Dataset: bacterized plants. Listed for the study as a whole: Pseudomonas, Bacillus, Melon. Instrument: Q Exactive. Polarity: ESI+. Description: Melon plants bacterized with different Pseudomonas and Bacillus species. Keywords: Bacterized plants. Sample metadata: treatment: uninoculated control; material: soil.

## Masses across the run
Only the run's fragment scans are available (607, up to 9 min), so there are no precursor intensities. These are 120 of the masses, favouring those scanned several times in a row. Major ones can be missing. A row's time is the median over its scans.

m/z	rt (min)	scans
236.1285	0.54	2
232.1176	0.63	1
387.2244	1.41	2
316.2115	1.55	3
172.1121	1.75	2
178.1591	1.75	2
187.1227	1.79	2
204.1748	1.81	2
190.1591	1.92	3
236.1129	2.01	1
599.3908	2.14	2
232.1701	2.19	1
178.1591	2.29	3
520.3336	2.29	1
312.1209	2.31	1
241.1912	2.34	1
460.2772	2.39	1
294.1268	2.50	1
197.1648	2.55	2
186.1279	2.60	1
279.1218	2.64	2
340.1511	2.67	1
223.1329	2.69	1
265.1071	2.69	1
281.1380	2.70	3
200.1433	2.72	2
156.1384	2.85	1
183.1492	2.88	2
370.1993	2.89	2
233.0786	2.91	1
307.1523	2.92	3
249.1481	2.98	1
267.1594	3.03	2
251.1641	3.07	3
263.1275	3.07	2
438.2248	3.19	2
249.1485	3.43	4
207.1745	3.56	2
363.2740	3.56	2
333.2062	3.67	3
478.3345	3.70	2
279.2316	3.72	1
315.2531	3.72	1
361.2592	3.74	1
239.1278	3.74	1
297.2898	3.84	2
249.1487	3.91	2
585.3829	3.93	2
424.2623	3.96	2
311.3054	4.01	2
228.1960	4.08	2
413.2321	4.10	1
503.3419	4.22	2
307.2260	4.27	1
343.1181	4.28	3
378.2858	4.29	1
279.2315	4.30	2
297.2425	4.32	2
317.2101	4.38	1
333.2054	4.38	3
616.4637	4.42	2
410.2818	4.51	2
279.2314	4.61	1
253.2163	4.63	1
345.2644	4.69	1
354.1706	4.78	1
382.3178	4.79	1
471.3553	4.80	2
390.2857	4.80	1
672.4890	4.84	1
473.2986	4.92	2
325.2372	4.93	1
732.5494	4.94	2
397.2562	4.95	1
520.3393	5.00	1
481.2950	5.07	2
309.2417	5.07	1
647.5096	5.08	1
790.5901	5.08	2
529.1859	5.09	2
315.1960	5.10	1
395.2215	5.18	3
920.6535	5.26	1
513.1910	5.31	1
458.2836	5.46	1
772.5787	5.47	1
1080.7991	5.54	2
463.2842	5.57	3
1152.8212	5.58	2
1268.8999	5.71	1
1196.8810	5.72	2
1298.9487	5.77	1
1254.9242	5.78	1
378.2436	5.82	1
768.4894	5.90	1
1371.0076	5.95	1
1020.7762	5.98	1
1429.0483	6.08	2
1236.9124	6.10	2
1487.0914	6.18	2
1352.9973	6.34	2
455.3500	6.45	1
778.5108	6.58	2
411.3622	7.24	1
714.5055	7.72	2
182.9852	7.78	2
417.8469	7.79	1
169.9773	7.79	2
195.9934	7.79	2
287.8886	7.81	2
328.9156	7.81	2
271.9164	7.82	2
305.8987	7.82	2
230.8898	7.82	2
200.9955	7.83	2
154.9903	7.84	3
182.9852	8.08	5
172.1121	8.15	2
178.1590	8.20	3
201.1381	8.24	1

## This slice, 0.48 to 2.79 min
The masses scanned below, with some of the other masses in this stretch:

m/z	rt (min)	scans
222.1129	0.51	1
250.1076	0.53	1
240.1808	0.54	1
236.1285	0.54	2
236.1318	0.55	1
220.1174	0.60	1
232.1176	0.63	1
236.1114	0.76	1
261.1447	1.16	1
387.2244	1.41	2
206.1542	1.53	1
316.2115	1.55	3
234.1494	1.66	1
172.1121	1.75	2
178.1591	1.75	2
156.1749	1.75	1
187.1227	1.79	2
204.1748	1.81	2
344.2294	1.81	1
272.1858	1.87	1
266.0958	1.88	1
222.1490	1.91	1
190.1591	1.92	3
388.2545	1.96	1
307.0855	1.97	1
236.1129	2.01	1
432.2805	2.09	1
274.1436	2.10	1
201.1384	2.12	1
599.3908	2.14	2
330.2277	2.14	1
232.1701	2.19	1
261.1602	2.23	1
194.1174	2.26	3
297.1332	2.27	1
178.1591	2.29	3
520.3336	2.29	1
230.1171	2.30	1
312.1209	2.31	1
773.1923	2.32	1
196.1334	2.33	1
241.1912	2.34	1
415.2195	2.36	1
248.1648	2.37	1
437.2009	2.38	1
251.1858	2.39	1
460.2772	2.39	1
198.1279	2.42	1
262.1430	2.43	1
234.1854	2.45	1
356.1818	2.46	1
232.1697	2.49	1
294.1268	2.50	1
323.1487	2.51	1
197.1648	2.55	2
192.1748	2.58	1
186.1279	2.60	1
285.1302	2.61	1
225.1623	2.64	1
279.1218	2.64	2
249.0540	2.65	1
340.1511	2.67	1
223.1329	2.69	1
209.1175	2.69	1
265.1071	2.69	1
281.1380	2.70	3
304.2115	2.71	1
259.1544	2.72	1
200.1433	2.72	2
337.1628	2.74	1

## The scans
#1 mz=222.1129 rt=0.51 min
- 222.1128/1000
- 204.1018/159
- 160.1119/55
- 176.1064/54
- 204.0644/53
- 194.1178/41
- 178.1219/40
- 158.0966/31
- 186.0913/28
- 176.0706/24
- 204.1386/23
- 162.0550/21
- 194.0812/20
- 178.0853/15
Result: The ion is C12H16NO3+. Confidence 0.98.
Peak assignments: 222.1128 C12H16NO3+ (precursor); 204.1018 C12H14NO2+ (H2O lost); 194.1178 C11H16NO2+ (CO lost); 194.0812 C10H12NO3+ (C2H4 lost); 186.0913 C12H12NO+ (2 H2O lost); 178.1219 C11H16NO+ (CO2 lost); 178.0853 C10H12NO2+ (C2H4O lost); 176.1064 C11H14NO+ (CH2O2 lost); 176.0706 C10H10NO2+ (C2H6O lost); 162.0550 C9H8NO2+ (C3H8O lost); 160.1119 C11H14N+ (CH2O3 lost); 158.0966 C11H12N+ (CH2O2 + H2O lost)

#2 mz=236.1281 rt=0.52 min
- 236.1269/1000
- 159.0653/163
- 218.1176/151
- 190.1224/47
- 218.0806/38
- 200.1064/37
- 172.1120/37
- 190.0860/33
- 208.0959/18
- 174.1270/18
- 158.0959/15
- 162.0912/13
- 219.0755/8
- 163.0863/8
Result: The ion is C13H18NO3+. Confidence 0.99.
Peak assignments: 236.1269 C13H18NO3+ (precursor); 218.1176 C13H16NO2+ (H2O lost); 208.0959 C11H14NO3+ (C2H4 lost); 200.1064 C13H14NO+ (2 H2O lost); 190.1224 C12H16NO+ (CH2O2 lost); 190.0860 C11H12NO2+ (C2H6O lost); 174.1270 C12H16N+ (CH2O3 lost); 172.1120 C12H14N+ (CH2O2 + H2O lost); 162.0912 C10H12NO+ (C3H6O2 lost); 158.0959 C11H12N+ (C2H6O3 lost)

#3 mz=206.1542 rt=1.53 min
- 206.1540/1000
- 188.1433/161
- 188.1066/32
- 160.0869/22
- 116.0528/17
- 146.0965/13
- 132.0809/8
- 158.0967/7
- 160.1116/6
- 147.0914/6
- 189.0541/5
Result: Likely formula C13H19NO ([M+H]+, ion C13H20NO+). Confidence 0.93.
Peak assignments: 206.1540 C13H20NO+ (precursor); 188.1433 C13H18N+ (H2O lost); 158.0967 C11H12N+; 146.0965 C10H12N+ (C3H8O lost); 132.0809 C9H10N+ (C4H10O lost)

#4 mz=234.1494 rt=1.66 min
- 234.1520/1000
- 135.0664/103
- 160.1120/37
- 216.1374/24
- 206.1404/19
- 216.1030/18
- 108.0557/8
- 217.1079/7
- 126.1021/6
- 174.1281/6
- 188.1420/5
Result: Fragments with one fitting formula: 174.1281 C12H16N+, 160.1120 C11H14N+, 126.1021 C6H12N3+.

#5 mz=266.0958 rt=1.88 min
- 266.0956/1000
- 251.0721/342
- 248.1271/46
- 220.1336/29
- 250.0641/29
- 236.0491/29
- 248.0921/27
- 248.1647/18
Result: Best ion formula, uncertain: C12H16N3O2S+. Confidence 0.68.
Peak assignments: 266.0956 C12H16N3O2S+ (precursor); 251.0721 C11H13N3O2S+•; 250.0641 C11H12N3O2S+ (CH4 lost); 236.0491 C10H10N3O2S+ (C2H6 lost)

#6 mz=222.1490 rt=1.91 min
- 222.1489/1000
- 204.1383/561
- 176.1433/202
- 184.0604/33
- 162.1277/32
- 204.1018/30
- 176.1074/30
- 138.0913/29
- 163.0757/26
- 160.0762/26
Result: The ion is C13H20NO2+. Confidence 0.99.
Peak assignments: 222.1489 C13H20NO2+ (precursor); 204.1383 C13H18NO+ (H2O lost); 176.1433 C12H18N+ (CH2O2 lost); 176.1074 C11H14NO+ (C2H6O lost); 163.0757 C10H11O2+ (C3H9N lost); 162.1277 C11H16N+ (C2H4O2 lost); 160.0762 C10H10NO+; 138.0913 C8H12NO+ (C5H8O lost)

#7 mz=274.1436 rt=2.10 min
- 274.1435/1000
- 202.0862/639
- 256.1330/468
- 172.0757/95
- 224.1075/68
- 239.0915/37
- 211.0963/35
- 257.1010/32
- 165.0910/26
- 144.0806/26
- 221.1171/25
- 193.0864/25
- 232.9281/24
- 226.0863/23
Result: Likely formula C16H19NO3 ([M+H]+, ion C16H20NO3+). Confidence 0.81. Likely class: Quinolines and derivatives.
Structure candidates, most likely first: Edulinine, COc1c(CC(O)C(C)(C)O)c(=O)n(C)c2ccccc12 as [M+H-H2O]+ 8%; Orijanone, COc1c(CC(=O)C(C)C)c(=O)n(C)c2ccccc12 as [M+H]+ 7%; COc1c2c(nc3c(C)cccc13)OC(C(C)(C)O)C2 as [M+H]+ (in silico) 4%; COc1c(CC2OC2(C)C)c(=O)n(C)c2ccccc12 as [M+H]+ 4%; other 77%
Peak assignments: 274.1435 C16H20NO3+ (precursor); 256.1330 C16H18NO2+ (H2O lost); 224.1075 C15H14NO+; 202.0862 C12H12NO2+ (C4H8O lost); 172.0757 C11H10NO+; 165.0910 C10H13O2+; 144.0806 C10H10N+

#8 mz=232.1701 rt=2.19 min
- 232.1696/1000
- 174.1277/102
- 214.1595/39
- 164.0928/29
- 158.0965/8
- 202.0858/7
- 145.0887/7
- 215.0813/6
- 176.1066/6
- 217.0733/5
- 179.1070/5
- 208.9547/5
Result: The ion is C15H22NO+. Confidence 0.97.
Structure candidates for C15H21NO [M+H]+, most likely first: Rotundine A, CC(=O)CCC1Cc2c(ccnc2C)C1(C)C 6%; CC=Cc1c(C(C)O)c2n3c1CCC3CCC2 (in silico) 6%; CCC(=O)C1CCC(C)c2ccc(C)nc2C1 5%; other 83%
Peak assignments: 232.1696 C15H22NO+ (precursor); 214.1595 C15H20N+ (H2O lost); 176.1066 C11H14NO+ (C4H8 lost); 174.1277 C12H16N+ (C3H6O lost); 158.0965 C11H12N+ (C4H10O lost)

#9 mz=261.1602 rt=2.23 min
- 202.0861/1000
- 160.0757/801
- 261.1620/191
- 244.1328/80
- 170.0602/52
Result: [M]+ of C15H21N2O2; best candidate, uncertain: COC(=O)C(Cc1c[nH]c2ccccc12)[N+](C)(C)C. Confidence 0.62.
Structure candidates for C15H21N2O2 [M]+, most likely first: COC(=O)C(Cc1c[nH]c2ccccc12)[N+](C)(C)C 62%; other 38%
Peak assignments: 261.1620 C15H21N2O2+ (precursor); 244.1328 C15H18NO2+ (NH3 lost); 202.0861 C12H12NO2+ (C3H9N lost); 160.0757 C10H10NO+

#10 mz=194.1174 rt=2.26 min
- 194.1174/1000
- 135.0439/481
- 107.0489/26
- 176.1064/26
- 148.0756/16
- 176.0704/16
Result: The ion is C11H16NO2+. Confidence 1.00.
Peak assignments: 194.1174 C11H16NO2+ (precursor); 176.1064 C11H14NO+ (H2O lost); 135.0439 C8H7O2+ (C3H9N lost); 107.0489 C7H7O+ (C4H9NO lost)

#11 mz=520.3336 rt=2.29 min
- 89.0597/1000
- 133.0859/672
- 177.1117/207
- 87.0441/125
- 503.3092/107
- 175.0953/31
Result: undecaethylene glycol, C22H46O12, [M+NH4]+, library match (level 2). SMILES OCCOCCOCCOCCOCCOCCOCCOCCOCCOCCOCCO. Class: Organooxygen compounds.
Peak assignments: 503.3092 C22H47O12+ (NH3 lost); 177.1117 C8H17O4+ (*CCOCCOCCOCCO); 133.0859 C6H13O3+ (*CCOCCOCCO); 89.0597 C4H9O2+ (*CCOCCO); 87.0441 C4H7O2+

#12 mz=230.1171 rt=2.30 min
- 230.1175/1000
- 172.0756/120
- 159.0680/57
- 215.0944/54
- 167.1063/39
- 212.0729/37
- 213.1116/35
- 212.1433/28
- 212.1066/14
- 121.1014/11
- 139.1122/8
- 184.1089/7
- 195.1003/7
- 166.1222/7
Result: The ion is C14H16NO2+. Confidence 0.92.
Peak assignments: 230.1175 C14H16NO2+ (precursor); 215.0944 C13H13NO2+•; 212.1066 C14H14NO+ (H2O lost); 172.0756 C11H10NO+ (C3H6O lost); 159.0680 C10H9NO+•; 121.1014 C9H13+

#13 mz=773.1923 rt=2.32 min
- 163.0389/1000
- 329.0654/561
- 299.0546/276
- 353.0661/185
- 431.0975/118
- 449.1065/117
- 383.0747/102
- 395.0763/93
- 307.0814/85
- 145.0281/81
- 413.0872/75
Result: Likely formula C36H36O19 ([M+H]+, ion C36H37O19+). Confidence 1.00.
Structure candidates for C36H36O19 [M+H]+, most likely first: O=C(C=Cc1ccc(O)c(O)c1)OCC1OC(OC2C(c3c(O)cc4oc(-c5ccc(O)c(O)c5)cc(=O)c4c3O)OC(CO)C(O)C2O)C(O)C(O)C1O (in silico) 14%; O=C(C=Cc1ccc(O)c(O)c1)OCC1OC(Oc2cc3oc(-c4ccc(O)c(O)c4)cc(=O)c3c(O)c2C2OC(CO)C(O)C(O)C2O)C(O)C(O)C1O (in silico) 6%; other 80%
Peak assignments: 449.1065 C21H21O11+; 431.0975 C21H19O10+; 413.0872 C21H17O9+; 395.0763 C21H15O8+; 383.0747 C20H15O8+; 353.0661 C19H13O7+; 329.0654 C17H13O7+; 307.0814 C15H15O7+; 299.0546 C16H11O6+; 163.0389 C9H7O3+; 145.0281 C9H5O2+

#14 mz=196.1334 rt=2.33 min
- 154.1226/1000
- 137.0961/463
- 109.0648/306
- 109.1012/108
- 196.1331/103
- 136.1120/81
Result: The ion is C11H18NO2+. Confidence 1.00.
Peak assignments: 196.1331 C11H18NO2+ (precursor); 154.1226 C9H16NO+ (C2H2O lost); 137.0961 C9H13O+ (C2H5NO lost); 136.1120 C9H14N+ (C2H4O2 lost); 109.1012 C8H13+ (C3H5NO2 lost); 109.0648 C7H9O+ (C4H9NO lost)

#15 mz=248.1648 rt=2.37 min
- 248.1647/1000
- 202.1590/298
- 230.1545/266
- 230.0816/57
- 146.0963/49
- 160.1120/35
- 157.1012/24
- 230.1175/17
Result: Likely formula C15H21NO2 ([M+H]+, ion C15H22NO2+). Confidence 0.83.
Peak assignments: 248.1647 C15H22NO2+ (precursor); 230.1545 C15H20NO+ (H2O lost); 202.1590 C14H20N+ (CH2O2 lost); 160.1120 C11H14N+ (C4H8O2 lost); 157.1012 C12H13+ (C3H9NO2 lost); 146.0963 C10H12N+

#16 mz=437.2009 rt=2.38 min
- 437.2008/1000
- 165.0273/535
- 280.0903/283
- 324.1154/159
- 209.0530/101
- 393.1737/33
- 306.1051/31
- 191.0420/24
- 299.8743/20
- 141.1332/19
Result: Best ion formula, uncertain: C18H30N4NaO7+. Another ion of the same compound would help confirm this. Confidence 0.75.
Peak assignments: 437.2008 C18H30N4NaO7+ (precursor); 393.1737 C16H26N4NaO6+ (C2H4O lost); 324.1154 C12H19N3NaO6+; 306.1051 C12H17N3NaO5+; 280.0903 C10H15N3NaO5+; 165.0273 C5H6N2NaO3+

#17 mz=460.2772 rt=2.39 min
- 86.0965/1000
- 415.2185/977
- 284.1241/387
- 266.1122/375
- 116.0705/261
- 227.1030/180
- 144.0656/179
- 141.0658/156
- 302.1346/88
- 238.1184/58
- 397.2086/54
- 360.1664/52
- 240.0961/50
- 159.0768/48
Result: Mass differences fit C2H7N to 415.2185. Fragments with one fitting formula: 144.0656 C6H10NO3+, 141.0658 C6H9N2O2+, 116.0705 C5H10NO2+, 86.0965 C5H12N+. Commonly read as 86.0965 (leucine or isoleucine immonium), though other structures fit. Candidate ion formulas, none certain: C20H38N5O7+ 0.08.

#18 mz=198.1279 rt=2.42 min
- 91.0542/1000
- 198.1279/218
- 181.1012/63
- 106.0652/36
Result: The ion is C14H16N+. Confidence 1.00. Likely class: Benzene and substituted derivatives.
Peak assignments: 198.1279 C14H16N+ (precursor); 181.1012 C14H13+ (NH3 lost); 91.0542 C7H7+

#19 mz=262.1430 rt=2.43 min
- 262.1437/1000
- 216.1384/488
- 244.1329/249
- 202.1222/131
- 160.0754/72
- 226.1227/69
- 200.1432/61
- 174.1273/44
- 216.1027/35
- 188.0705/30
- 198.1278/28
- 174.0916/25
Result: Likely formula C15H19NO3 ([M+H]+, ion C15H20NO3+). Confidence 0.91.
Peak assignments: 262.1437 C15H20NO3+ (precursor); 244.1329 C15H18NO2+ (H2O lost); 226.1227 C15H16NO+ (2 H2O lost); 216.1384 C14H18NO+ (CH2O2 lost); 216.1027 C13H14NO2+ (C2H6O lost); 202.1222 C13H16NO+ (C2H4O2 lost); 200.1432 C14H18N+ (CH2O3 lost); 198.1278 C14H16N+ (CH2O2 + H2O lost); 188.0705 C11H10NO2+ (C4H10O lost); 174.1273 C12H16N+ (C3H4O3 lost); 174.0916 C11H12NO+ (C4H8O2 lost); 160.0754 C10H10NO+

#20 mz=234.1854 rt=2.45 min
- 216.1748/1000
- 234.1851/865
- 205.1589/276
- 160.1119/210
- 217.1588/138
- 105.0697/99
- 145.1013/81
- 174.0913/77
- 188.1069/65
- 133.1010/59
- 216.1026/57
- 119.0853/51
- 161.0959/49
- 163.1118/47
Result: The ion is C15H24NO+. Confidence 1.00.
Peak assignments: 234.1851 C15H24NO+ (precursor); 217.1588 C15H21O+ (NH3 lost); 216.1748 C15H22N+ (H2O lost); 205.1589 C14H21O+ (CH3N lost); 163.1118 C11H15O+ (C4H9N lost); 161.0959 C11H13O+ (C4H11N lost); 160.1119 C11H14N+ (C4H10O lost); 145.1013 C11H13+ (C4H11NO lost); 133.1010 C10H13+; 119.0853 C9H11+; 105.0697 C8H9+

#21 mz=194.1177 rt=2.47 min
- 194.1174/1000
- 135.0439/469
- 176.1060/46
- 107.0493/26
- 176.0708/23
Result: The ion is C11H16NO2+. Confidence 1.00.
Peak assignments: 194.1174 C11H16NO2+ (precursor); 176.1060 C11H14NO+ (H2O lost); 135.0439 C8H7O2+ (C3H9N lost); 107.0493 C7H7O+ (C4H9NO lost)

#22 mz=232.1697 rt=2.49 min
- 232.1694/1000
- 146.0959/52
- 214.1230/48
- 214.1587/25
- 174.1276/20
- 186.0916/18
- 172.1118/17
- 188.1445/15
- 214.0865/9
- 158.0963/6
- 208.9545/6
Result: The ion is C15H22NO+. Confidence 0.99.
Peak assignments: 232.1694 C15H22NO+ (precursor); 214.1587 C15H20N+ (H2O lost); 188.1445 C13H18N+ (C2H4O lost); 174.1276 C12H16N+ (C3H6O lost); 172.1118 C12H14N+ (C3H8O lost); 158.0963 C11H12N+ (C4H10O lost); 146.0959 C10H12N+ (C5H10O lost)

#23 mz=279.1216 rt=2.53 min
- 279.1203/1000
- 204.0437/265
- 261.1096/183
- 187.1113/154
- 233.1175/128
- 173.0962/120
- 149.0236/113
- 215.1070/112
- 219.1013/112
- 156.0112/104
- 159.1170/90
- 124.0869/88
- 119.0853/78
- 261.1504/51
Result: Mass differences fit C2H4O2 to 219.1013. Fragments with one fitting formula: 159.1170 C12H15+, 119.0853 C9H11+.

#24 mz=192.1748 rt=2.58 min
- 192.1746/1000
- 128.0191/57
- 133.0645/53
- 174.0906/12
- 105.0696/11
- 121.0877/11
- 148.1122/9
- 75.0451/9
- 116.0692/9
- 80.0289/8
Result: Fragments with one fitting formula: 148.1122 C10H14N+, 105.0696 C8H9+.

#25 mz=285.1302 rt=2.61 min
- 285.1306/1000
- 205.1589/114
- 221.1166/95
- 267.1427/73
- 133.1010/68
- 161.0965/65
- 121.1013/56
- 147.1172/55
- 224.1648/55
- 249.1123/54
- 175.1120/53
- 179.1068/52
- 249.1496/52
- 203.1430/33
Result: Fragments with one fitting formula: 147.1172 C11H15+, 133.1010 C10H13+, 121.1013 C9H13+.

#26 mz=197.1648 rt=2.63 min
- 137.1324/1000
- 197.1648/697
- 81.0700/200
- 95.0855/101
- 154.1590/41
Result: Likely formula C11H20N2O ([M+H]+, ion C11H21N2O+). Confidence 0.86.
Structure candidates for C11H20N2O [M+H]+, most likely first: (1,7,7-trimethyl-2-bicyclo[2.2.1]heptanyl)urea, CC1(C)C2CCC1(C)C(NC(N)=O)C2 17%; (1,3,3-trimethyl-2-bicyclo[2.2.1]heptanyl)urea, CC12CCC(C1)C(C)(C)C2NC(N)=O 16%; (5-isocyanato-1,3,3-trimethylcyclohexyl)methanamine, CC1(C)CC(N=C=O)CC(C)(CN)C1 3%; other 64%
Peak assignments: 197.1648 C11H21N2O+ (precursor); 154.1590 C10H20N+ (HNCO lost); 137.1324 C10H17+ (CH4N2O lost); 95.0855 C7H11+; 81.0700 C6H9+

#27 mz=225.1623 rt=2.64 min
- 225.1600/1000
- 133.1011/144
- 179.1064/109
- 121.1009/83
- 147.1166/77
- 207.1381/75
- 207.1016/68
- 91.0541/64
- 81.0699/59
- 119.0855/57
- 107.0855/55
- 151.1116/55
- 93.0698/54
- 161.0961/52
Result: Fragments with one fitting formula: 147.1166 C11H15+, 133.1011 C10H13+, 121.1009 C9H13+, 119.0855 C9H11+, 107.0855 C8H11+, 93.0698 C7H9+, 91.0541 C7H7+, 81.0699 C6H9+. Commonly read as 91.0541 (benzyl or tropylium), though other structures fit.

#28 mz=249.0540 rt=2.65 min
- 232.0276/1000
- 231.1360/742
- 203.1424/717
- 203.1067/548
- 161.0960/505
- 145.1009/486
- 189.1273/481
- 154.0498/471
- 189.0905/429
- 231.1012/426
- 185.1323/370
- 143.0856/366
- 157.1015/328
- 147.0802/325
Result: Best ion formula, uncertain: C8H13N2O5S+.

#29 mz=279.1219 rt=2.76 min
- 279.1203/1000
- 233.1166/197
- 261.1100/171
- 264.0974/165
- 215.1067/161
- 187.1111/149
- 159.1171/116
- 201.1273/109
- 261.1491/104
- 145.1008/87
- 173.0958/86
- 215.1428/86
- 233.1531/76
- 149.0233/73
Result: Mass differences fit CH2O2 to 233.1166, CH2O2 + H2O to 215.1067. Fragments with one fitting formula: 159.1171 C12H15+, 145.1008 C11H13+.

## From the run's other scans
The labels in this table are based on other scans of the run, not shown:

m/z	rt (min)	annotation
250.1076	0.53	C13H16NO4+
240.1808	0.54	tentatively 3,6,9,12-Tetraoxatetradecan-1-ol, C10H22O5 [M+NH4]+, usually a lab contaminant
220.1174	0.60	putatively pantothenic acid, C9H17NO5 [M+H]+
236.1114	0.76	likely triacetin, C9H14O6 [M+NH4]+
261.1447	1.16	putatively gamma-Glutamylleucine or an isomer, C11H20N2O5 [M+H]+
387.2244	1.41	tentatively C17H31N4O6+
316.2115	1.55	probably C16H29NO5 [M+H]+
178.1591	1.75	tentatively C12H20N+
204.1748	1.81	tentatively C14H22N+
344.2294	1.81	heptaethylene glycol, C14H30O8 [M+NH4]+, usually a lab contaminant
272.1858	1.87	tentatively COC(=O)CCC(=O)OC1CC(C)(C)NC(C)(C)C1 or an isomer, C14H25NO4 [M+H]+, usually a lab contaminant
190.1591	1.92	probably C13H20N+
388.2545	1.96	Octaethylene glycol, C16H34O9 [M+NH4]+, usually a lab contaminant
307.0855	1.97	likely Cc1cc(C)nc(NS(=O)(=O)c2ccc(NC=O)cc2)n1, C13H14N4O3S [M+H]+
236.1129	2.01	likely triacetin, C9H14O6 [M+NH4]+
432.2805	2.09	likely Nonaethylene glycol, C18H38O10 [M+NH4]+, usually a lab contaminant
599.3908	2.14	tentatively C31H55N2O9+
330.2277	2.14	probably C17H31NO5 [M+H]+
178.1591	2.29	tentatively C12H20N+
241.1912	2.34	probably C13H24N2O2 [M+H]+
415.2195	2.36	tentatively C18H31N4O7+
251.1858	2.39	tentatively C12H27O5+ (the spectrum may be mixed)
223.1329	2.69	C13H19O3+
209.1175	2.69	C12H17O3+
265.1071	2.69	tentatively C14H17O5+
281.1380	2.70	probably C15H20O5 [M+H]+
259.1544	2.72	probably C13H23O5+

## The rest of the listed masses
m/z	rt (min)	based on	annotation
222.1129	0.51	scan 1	C12H16NO3+
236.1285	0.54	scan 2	C13H18NO3+
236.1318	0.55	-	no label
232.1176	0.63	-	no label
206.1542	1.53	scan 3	probably C13H19NO [M+H]+
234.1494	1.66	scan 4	no label
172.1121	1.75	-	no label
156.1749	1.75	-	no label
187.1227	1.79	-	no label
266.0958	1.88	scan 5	tentatively C12H16N3O2S+
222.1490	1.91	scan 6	C13H20NO2+
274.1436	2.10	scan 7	probably C16H19NO3 [M+H]+
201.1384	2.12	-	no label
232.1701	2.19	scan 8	C15H22NO+
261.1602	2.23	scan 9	tentatively COC(=O)C(Cc1c[nH]c2ccccc12)[N+](C)(C)C, C15H21N2O2 [M]+
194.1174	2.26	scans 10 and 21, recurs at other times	C11H16NO2+ (perhaps background, or a peak's tail)
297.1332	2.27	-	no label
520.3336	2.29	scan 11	putatively undecaethylene glycol, C22H46O12 [M+NH4]+, usually a lab contaminant
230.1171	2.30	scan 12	C14H16NO2+
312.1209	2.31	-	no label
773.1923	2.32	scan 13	probably C36H36O19 [M+H]+
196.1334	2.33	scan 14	C11H18NO2+
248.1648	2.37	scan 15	probably C15H21NO2 [M+H]+
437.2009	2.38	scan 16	tentatively C18H30N4NaO7+
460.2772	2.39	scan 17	no label
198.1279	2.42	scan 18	C14H16N+
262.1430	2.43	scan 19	probably C15H19NO3 [M+H]+
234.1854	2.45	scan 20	C15H24NO+
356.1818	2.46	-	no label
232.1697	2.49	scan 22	C15H22NO+
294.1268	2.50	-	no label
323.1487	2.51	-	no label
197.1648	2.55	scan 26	probably C11H20N2O [M+H]+
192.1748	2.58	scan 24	no label
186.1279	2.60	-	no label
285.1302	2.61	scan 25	no label
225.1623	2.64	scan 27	no label
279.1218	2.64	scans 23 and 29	no label
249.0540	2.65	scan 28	tentatively C8H13N2O5S+
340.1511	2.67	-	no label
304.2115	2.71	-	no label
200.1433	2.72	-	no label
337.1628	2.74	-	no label